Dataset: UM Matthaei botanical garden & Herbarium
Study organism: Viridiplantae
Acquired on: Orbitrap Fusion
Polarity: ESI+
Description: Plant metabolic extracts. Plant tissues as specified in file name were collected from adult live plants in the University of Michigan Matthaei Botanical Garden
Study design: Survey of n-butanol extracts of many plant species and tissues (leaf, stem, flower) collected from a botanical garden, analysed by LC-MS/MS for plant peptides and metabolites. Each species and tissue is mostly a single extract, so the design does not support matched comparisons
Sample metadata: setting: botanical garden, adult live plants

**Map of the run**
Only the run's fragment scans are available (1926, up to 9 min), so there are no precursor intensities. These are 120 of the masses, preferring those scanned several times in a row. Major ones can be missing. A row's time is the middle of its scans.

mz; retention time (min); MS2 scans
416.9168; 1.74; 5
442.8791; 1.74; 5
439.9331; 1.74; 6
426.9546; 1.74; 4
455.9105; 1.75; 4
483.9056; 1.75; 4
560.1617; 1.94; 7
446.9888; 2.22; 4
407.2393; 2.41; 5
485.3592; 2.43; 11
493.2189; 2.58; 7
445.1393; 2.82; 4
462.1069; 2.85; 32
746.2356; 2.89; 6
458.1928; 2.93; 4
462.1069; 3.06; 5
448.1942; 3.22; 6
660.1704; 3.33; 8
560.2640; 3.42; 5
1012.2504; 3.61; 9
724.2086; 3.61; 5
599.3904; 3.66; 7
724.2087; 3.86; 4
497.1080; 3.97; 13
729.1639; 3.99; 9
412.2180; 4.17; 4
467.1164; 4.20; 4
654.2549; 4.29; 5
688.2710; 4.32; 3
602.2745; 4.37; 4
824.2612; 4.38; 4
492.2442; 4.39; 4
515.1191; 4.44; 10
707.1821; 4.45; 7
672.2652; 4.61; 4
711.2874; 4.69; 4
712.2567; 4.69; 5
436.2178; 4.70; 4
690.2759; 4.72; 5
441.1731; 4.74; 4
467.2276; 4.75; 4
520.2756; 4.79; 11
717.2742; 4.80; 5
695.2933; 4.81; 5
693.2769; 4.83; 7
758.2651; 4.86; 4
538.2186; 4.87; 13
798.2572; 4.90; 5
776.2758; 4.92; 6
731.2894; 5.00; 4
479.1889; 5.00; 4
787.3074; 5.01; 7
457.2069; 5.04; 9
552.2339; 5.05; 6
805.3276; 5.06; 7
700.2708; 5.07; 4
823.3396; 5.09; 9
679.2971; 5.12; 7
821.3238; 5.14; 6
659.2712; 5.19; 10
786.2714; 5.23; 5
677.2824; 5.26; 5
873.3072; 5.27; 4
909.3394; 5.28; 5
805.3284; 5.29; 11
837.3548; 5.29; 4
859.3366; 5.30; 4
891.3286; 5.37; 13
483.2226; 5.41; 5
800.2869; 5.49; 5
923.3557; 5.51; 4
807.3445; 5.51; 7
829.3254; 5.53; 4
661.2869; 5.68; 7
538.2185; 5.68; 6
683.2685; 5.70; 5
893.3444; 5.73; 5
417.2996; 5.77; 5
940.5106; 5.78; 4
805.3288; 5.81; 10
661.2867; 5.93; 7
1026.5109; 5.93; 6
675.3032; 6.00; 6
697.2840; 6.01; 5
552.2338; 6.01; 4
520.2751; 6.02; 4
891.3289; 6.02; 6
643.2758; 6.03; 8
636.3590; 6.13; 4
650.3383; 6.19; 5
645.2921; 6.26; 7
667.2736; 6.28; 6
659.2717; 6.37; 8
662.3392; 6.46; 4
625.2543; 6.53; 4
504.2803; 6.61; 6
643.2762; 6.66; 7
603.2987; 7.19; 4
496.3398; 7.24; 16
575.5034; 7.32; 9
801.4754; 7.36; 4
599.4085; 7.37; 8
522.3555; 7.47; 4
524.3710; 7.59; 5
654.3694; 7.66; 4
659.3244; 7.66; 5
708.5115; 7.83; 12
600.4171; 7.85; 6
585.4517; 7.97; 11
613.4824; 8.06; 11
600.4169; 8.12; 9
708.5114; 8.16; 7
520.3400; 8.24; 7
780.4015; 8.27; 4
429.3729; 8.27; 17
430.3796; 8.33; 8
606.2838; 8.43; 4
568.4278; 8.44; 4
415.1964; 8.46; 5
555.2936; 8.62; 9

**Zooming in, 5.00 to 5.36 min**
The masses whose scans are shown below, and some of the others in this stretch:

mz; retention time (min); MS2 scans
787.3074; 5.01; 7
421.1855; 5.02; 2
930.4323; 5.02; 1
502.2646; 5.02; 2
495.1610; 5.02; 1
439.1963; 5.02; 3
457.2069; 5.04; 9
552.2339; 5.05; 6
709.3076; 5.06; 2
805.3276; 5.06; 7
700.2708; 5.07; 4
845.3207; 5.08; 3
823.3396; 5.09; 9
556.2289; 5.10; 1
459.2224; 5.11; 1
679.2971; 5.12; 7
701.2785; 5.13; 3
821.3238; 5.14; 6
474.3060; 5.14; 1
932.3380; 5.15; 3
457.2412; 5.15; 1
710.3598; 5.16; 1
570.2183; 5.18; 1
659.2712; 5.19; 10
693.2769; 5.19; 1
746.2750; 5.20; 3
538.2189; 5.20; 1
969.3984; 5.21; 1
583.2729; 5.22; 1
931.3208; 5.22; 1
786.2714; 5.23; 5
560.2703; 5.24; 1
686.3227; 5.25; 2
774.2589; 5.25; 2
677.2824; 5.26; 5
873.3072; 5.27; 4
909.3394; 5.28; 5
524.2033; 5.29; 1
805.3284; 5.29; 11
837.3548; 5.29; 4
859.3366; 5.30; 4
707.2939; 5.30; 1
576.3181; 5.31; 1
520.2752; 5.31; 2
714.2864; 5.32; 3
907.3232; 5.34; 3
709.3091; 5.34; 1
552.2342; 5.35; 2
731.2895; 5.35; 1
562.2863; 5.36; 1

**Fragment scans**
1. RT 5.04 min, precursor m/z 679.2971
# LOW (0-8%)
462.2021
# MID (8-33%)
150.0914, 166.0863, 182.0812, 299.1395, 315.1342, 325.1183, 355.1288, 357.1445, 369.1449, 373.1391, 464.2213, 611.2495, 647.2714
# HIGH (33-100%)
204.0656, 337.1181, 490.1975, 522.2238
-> Tentatively Hv-NCC-1, COC(=O)C1C(=O)c2c([nH]c(Cc3[nH]c(C=O)c(C)c3CCO)c2C)C1c1[nH]c(CC2NC(=O)C(C(O)CO)=C2C)c(C)c1CCC(=O)O (C35H42N4O10, [M+H]+). Confidence 0.63. Likely class: Tetrapyrroles and derivatives.
Possible structures for C35H42N4O10 [M+H]+ (probability):
  Hv-NCC-1, COC(=O)C1C(=O)c2c([nH]c(Cc3[nH]c(C=O)c(C)c3CCO)c2C)C1c1[nH]c(CC2NC(=O)C(C(O)CO)=C2C)c(C)c1CCC(=O)O 63%
  none of these 37%

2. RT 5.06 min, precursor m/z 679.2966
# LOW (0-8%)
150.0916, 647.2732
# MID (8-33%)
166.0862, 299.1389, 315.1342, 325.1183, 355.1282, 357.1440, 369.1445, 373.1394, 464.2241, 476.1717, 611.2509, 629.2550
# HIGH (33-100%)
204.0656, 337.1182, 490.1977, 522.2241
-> Tentatively Hv-NCC-1, COC(=O)C1C(=O)c2c([nH]c(Cc3[nH]c(C=O)c(C)c3CCO)c2C)C1c1[nH]c(CC2NC(=O)C(C(O)CO)=C2C)c(C)c1CCC(=O)O (C35H42N4O10, [M+H]+). Confidence 0.63. Likely class: Tetrapyrroles and derivatives.
Possible structures for C35H42N4O10 [M+H]+ (probability):
  Hv-NCC-1, COC(=O)C1C(=O)c2c([nH]c(Cc3[nH]c(C=O)c(C)c3CCO)c2C)C1c1[nH]c(CC2NC(=O)C(C(O)CO)=C2C)c(C)c1CCC(=O)O 63%
  none of these 37%

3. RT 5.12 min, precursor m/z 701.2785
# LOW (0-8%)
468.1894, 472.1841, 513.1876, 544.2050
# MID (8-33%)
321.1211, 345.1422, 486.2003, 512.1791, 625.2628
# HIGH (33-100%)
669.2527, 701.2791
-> Comes out with scan 1, and together they fit one molecule, C35H42N4O10, as [M+H]+ there and [M+Na]+ here. So this ion is probably C35H42N4NaO10+.
Possible structures for C35H42N4O10 [M+Na]+ (probability):
  Hv-NCC-1, COC(=O)C1C(=O)c2c([nH]c(Cc3[nH]c(C=O)c(C)c3CCO)c2C)C1c1[nH]c(CC2NC(=O)C(C(O)CO)=C2C)c(C)c1CCC(=O)O 40%
  none of these 60%

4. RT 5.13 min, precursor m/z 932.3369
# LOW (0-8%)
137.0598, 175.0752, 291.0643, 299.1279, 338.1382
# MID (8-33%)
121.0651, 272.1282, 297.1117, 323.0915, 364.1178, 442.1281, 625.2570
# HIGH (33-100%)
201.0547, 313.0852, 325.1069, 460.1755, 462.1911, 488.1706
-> Fragment formulas: 313.0852 C13H17N2O5S+, 175.0752 C11H11O2+, 137.0598 C8H9O2+, 121.0651 C8H9O+. Likely formula C46H53N5O14S ([M+H]+, ion C46H54N5O14S+). Confidence 0.75. Likely class: Carboxylic acids and derivatives.
Possible structures for C46H53N5O14S [M+H]+ (probability):
  COc1cc(C(SCC(NC(=O)CCC(N)C(=O)O)C(=O)NCC(=O)O)C2C(=O)N(CCc3ccc(O)cc3)C(c3ccc(O)c(OC)c3)C2C(=O)NCCc2ccc(O)cc2)ccc1O (in silico) 6%
  COc1cc(C=C(C(=O)NCCc2ccc(O)cc2)C(C(=O)NCCc2ccc(O)cc2)C(SCC(NC(=O)CCC(N)C(=O)O)C(=O)NCC(=O)O)c2ccc(O)c(OC)c2)ccc1O (in silico) 5%
  none of these 89%

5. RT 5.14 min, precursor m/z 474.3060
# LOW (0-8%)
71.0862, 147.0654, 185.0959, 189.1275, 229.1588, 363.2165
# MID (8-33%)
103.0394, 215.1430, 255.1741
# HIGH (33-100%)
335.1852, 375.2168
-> Tentative composition C24H44NO8+. Another ion of the same compound would help confirm this. Confidence 0.70.

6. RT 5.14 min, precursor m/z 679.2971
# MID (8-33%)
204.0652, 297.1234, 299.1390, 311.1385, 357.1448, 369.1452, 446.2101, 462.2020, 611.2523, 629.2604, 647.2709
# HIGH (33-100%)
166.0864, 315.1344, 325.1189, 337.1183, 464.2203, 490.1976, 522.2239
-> Tentatively Hv-NCC-1, COC(=O)C1C(=O)c2c([nH]c(Cc3[nH]c(C=O)c(C)c3CCO)c2C)C1c1[nH]c(CC2NC(=O)C(C(O)CO)=C2C)c(C)c1CCC(=O)O (C35H42N4O10, [M+H]+). Confidence 0.53. Likely class: Tetrapyrroles and derivatives.
Possible structures for C35H42N4O10 [M+H]+ (probability):
  Hv-NCC-1, COC(=O)C1C(=O)c2c([nH]c(Cc3[nH]c(C=O)c(C)c3CCO)c2C)C1c1[nH]c(CC2NC(=O)C(C(O)CO)=C2C)c(C)c1CCC(=O)O 53%
  none of these 47%

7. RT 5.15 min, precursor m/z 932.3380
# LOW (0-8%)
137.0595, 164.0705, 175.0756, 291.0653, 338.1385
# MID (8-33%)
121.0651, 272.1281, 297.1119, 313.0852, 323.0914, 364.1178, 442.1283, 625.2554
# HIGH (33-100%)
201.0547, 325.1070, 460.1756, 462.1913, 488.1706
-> Fragments: 313.0852 C13H17N2O5S+, 121.0651 C8H9O+. Likely formula C46H53N5O14S ([M+H]+, ion C46H54N5O14S+). Confidence 0.75. Likely class: Carboxylic acids and derivatives.
Possible structures for C46H53N5O14S [M+H]+ (probability):
  COc1cc(C(SCC(NC(=O)CCC(N)C(=O)O)C(=O)NCC(=O)O)C2C(=O)N(CCc3ccc(O)cc3)C(c3ccc(O)c(OC)c3)C2C(=O)NCCc2ccc(O)cc2)ccc1O (in silico) 6%
  COc1cc(C=C(C(=O)NCCc2ccc(O)cc2)C(C(=O)NCCc2ccc(O)cc2)C(SCC(NC(=O)CCC(N)C(=O)O)C(=O)NCC(=O)O)c2ccc(O)c(OC)c2)ccc1O (in silico) 5%
  none of these 89%

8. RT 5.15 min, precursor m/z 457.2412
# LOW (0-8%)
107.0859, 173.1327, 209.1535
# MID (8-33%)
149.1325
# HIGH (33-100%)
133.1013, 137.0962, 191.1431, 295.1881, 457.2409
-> Tentative composition C21H38NaO9+. Another ion of the same compound would help confirm this. Confidence 0.84.

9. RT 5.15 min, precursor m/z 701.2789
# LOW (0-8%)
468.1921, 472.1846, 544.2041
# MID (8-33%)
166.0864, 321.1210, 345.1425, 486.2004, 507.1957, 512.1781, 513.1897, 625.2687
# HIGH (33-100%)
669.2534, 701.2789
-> Comes out with scan 1, and the two masses fit one molecule, C35H42N4O10, as [M+H]+ there and [M+Na]+ here. [M+Na]+ of C35H42N4O10; a weak lead is Hv-NCC-1, COC(=O)C1C(=O)c2c([nH]c(Cc3[nH]c(C=O)c(C)c3CCO)c2C)C1c1[nH]c(CC2NC(=O)C(C(O)CO)=C2C)c(C)c1CCC(=O)O or something close to it. Confidence 0.51.
Possible structures for C35H42N4O10 [M+Na]+ (probability):
  Hv-NCC-1, COC(=O)C1C(=O)c2c([nH]c(Cc3[nH]c(C=O)c(C)c3CCO)c2C)C1c1[nH]c(CC2NC(=O)C(C(O)CO)=C2C)c(C)c1CCC(=O)O 34%
  none of these 66%

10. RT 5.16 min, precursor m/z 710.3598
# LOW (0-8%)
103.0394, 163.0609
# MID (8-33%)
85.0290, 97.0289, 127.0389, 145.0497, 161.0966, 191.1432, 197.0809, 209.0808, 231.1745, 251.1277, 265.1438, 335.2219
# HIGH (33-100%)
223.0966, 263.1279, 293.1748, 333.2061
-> Assigned ions: 333.2061 C20H29O4+, 293.1748 C17H25O4+. Likely formula C32H52O16 ([M+NH4]+, ion C32H56NO16+). Confidence 0.85.

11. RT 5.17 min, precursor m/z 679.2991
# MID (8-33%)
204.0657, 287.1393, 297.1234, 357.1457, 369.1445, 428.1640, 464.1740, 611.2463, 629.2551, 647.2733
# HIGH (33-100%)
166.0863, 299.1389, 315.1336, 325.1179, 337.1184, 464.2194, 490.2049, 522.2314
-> Likely formula C35H42N4O10 ([M+H]+, ion C35H43N4O10+). A better scan would help confirm this. Confidence 0.74.
Possible structures for C35H42N4O10 [M+H]+ (probability):
  Hv-NCC-1, COC(=O)C1C(=O)c2c([nH]c(Cc3[nH]c(C=O)c(C)c3CCO)c2C)C1c1[nH]c(CC2NC(=O)C(C(O)CO)=C2C)c(C)c1CCC(=O)O 40%
  none of these 60%

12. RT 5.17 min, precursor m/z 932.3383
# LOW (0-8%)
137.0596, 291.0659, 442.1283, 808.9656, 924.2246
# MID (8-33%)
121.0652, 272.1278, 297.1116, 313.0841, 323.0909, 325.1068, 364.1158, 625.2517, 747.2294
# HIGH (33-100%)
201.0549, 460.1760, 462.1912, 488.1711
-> Likely formula C46H53N5O14S ([M+H]+, ion C46H54N5O14S+). Confidence 0.74.
Possible structures for C46H53N5O14S [M+H]+ (probability):
  COc1cc(C(SCC(NC(=O)CCC(N)C(=O)O)C(=O)NCC(=O)O)C2C(=O)N(CCc3ccc(O)cc3)C(c3ccc(O)c(OC)c3)C2C(=O)NCCc2ccc(O)cc2)ccc1O (in silico) 6%
  COc1cc(C=C(C(=O)NCCc2ccc(O)cc2)C(C(=O)NCCc2ccc(O)cc2)C(SCC(NC(=O)CCC(N)C(=O)O)C(=O)NCC(=O)O)c2ccc(O)c(OC)c2)ccc1O (in silico) 5%
  none of these 89%

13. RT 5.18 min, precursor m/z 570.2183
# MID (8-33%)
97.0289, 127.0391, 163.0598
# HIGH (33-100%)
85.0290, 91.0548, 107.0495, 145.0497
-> [M+NH4]+ of C26H32O13; a weak lead is O=C(OCc1ccccc1)c1ccccc1OC1OC(COC2OC(CO)C(O)C(O)C2O)C(O)C(O)C1O or something close to it. Confidence 0.52.
Possible structures for C26H32O13 [M+NH4]+ (probability):
  O=C(OCc1ccccc1)c1ccccc1OC1OC(COC2OC(CO)C(O)C(O)C2O)C(O)C(O)C1O 18%
  none of these 82%

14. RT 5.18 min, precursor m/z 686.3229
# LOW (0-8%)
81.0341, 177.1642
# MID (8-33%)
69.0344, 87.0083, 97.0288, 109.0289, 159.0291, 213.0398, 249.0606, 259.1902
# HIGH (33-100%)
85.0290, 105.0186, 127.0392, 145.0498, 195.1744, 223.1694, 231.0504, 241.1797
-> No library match. No confident formula. Low-mass fragments fit 145.0498 C6H9O4+, 127.0392 C6H7O3+, 109.0289 C6H5O2+, 105.0186 C3H5O4+, 85.0290 C4H5O2+.

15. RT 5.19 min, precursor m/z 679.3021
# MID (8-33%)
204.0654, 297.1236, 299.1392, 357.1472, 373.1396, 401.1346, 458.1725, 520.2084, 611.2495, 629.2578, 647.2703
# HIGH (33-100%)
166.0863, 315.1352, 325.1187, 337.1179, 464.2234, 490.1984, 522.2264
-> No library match. Ranked ion formulas (unconfirmed): C40H43N2O8+, score 0.09.

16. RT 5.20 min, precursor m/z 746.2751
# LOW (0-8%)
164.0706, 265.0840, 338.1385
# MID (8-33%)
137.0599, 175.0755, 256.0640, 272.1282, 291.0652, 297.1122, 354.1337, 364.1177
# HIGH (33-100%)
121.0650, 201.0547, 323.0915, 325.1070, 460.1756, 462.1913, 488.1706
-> Likely formula C39H43N3O10S ([M+H]+, ion C39H44N3O10S+). Confidence 0.97.
Possible structures for C39H43N3O10S [M+H]+ (probability):
  COc1cc(C(SCC(N)C(=O)O)C2C(=O)N(CCc3ccc(O)cc3)C(c3ccc(O)c(OC)c3)C2C(=O)NCCc2ccc(O)cc2)ccc1O (in silico) 7%
  COc1cc(C=C(C(=O)NCCc2ccc(O)cc2)C(C(=O)NCCc2ccc(O)cc2)C(SCC(N)C(=O)O)c2ccc(O)c(OC)c2)ccc1O (in silico) 5%
  none of these 88%

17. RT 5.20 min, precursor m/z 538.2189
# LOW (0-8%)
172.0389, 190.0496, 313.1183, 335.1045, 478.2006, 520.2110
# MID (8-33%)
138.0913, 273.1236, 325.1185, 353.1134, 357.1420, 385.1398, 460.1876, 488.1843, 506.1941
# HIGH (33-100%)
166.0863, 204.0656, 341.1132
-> Assigned product ions: 506.1941 C27H28N3O7+, 341.1132 C18H17N2O5+, 204.0656 C11H10NO3+, 166.0863 C9H12NO2+. Likely formula C28H31N3O8 ([M+H]+, ion C28H32N3O8+). Confidence 0.81.

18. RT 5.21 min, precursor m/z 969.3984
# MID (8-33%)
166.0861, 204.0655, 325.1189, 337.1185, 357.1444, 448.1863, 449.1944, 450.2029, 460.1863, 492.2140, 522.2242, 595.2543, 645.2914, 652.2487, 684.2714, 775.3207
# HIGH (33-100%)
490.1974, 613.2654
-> Likely formula C47H60N4O18 ([M+H]+, ion C47H61N4O18+). Confidence 0.94. Likely class: Tetrapyrroles and derivatives.

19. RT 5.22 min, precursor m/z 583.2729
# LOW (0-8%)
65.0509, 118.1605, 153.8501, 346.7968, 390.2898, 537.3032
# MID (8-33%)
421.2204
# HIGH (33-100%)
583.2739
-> Tentative composition C27H44NaO12+. Confidence 0.51.

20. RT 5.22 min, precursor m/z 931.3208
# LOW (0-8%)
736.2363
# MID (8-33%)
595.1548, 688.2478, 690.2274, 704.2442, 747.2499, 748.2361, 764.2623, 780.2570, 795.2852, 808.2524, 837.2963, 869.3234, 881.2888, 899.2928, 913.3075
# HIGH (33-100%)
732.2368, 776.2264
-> Tentative composition C43H56NaO21+. Another ion of the same compound would help confirm this.

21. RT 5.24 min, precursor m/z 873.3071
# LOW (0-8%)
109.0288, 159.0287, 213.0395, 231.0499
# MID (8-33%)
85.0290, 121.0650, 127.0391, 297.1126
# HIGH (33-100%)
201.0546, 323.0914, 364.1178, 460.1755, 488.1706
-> Tentative composition C43H50N2NaO16+. Another ion of the same compound would help confirm this. Confidence 0.67.

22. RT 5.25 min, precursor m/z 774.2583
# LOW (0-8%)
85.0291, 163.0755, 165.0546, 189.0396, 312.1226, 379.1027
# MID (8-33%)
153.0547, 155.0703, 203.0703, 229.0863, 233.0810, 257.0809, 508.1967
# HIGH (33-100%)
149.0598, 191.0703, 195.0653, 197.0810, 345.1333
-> Tentative composition C37H44NO17+. Confidence 0.74.

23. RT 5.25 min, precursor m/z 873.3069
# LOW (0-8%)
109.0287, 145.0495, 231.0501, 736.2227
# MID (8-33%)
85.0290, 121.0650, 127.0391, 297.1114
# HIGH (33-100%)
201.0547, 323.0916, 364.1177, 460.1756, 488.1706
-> Tentative composition C43H50N2NaO16+. Another ion of the same compound would help confirm this. Confidence 0.66.

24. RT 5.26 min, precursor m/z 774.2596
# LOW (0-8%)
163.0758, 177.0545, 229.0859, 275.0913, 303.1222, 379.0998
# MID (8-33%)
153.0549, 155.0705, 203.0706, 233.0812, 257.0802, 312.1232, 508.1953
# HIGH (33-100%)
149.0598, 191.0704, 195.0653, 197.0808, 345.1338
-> Tentative composition C37H44NO17+. Confidence 0.74.

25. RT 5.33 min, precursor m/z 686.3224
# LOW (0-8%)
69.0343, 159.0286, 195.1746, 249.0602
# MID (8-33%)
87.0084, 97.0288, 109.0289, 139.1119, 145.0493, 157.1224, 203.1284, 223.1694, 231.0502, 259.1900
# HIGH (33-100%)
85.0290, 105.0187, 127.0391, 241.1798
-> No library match. No confident formula. Low-mass fragments fit 157.1224 C9H17O2+, 127.0391 C6H7O3+, 109.0289 C6H5O2+, 105.0187 C3H5O4+, 85.0290 C4H5O2+.

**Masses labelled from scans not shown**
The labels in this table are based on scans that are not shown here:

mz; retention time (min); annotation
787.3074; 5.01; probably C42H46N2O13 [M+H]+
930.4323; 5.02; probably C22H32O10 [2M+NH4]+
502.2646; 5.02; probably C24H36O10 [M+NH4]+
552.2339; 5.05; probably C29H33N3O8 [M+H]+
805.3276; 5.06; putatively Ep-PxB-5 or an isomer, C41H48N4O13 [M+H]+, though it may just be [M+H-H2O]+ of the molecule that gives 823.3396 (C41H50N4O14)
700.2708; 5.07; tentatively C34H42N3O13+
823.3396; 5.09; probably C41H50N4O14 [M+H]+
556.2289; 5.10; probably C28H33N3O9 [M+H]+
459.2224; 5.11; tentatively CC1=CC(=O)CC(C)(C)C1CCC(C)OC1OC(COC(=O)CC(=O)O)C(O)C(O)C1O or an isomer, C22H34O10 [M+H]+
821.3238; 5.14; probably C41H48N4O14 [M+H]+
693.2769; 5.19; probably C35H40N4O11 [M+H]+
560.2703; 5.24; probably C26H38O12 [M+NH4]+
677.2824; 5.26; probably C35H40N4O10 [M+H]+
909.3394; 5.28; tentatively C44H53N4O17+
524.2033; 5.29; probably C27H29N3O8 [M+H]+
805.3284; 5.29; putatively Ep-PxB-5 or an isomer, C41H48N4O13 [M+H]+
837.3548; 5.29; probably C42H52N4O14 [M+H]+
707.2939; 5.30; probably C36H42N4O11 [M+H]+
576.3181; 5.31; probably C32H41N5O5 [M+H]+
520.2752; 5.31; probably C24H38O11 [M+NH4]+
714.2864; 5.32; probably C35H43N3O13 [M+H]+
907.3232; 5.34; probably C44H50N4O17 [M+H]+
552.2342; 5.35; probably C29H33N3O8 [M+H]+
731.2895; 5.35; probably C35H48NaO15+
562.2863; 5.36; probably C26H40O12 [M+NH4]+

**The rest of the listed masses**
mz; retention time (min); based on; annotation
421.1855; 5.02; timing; probably [M+H-2H2O]+ of the molecule that gives 930.4323 (C22H32O10)
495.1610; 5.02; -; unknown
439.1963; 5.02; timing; probably [M+H-H2O]+ of the molecule that gives 930.4323 (C22H32O10)
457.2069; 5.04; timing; probably [M+H]+ of the molecule that gives 930.4323 (C22H32O10)
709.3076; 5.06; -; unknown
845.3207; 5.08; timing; probably [M+Na]+ of the molecule that gives 823.3396 (C41H50N4O14)
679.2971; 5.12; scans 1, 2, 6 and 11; tentatively Hv-NCC-1, C35H42N4O10 [M+H]+
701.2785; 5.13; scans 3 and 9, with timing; probably [M+Na]+ of the molecule that gives 679.2971 (tentatively Hv-NCC-1)
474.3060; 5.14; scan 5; tentatively C24H44NO8+
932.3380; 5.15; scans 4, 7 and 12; probably C46H53N5O14S [M+H]+
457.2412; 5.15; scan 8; tentatively C21H38NaO9+
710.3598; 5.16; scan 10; probably C32H52O16 [M+NH4]+
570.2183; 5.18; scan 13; tentatively O=C(OCc1ccccc1)c1ccccc1OC1OC(COC2OC(CO)C(O)C(O)C2O)C(O)C(O)C1O or an isomer, C26H32O13 [M+NH4]+
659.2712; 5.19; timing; probably [M+H-H2O]+ of the molecule that gives 677.2824 (C35H40N4O10)
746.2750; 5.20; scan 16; probably C39H43N3O10S [M+H]+
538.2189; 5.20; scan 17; probably C28H31N3O8 [M+H]+
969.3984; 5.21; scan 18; probably C47H60N4O18 [M+H]+
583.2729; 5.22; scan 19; tentatively C27H44NaO12+
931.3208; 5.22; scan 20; tentatively C43H56NaO21+
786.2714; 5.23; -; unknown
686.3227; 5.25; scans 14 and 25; unknown
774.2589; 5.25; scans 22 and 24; tentatively C37H44NO17+
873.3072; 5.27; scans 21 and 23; tentatively C43H50N2NaO16+
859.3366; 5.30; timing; probably [M+Na]+ of the molecule that gives 837.3548 (C42H52N4O14)
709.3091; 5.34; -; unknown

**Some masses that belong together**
- At 5.02 min, 4 masses probably come from one molecule, C22H32O10: 930.4323 [2M+NH4]+, 457.2069 [M+H]+, 439.1963 [M+H-H2O]+ and 421.1855 [M+H-2H2O]+.
- At 5.09 min, 2 masses probably come from one molecule, C41H50N4O14: 823.3396 [M+H]+ and 845.3207 [M+Na]+.
- At 5.12 min, 2 masses probably come from one molecule, tentatively Hv-NCC-1 (C35H42N4O10): 679.2971 [M+H]+ and 701.2785 [M+Na]+.
- At 5.26 min, 2 masses probably come from one molecule, C35H40N4O10: 677.2824 [M+H]+ and 659.2712 [M+H-H2O]+.
- At 5.29 min, 2 masses probably come from one molecule, C42H52N4O14: 837.3548 [M+H]+ and 859.3366 [M+Na]+.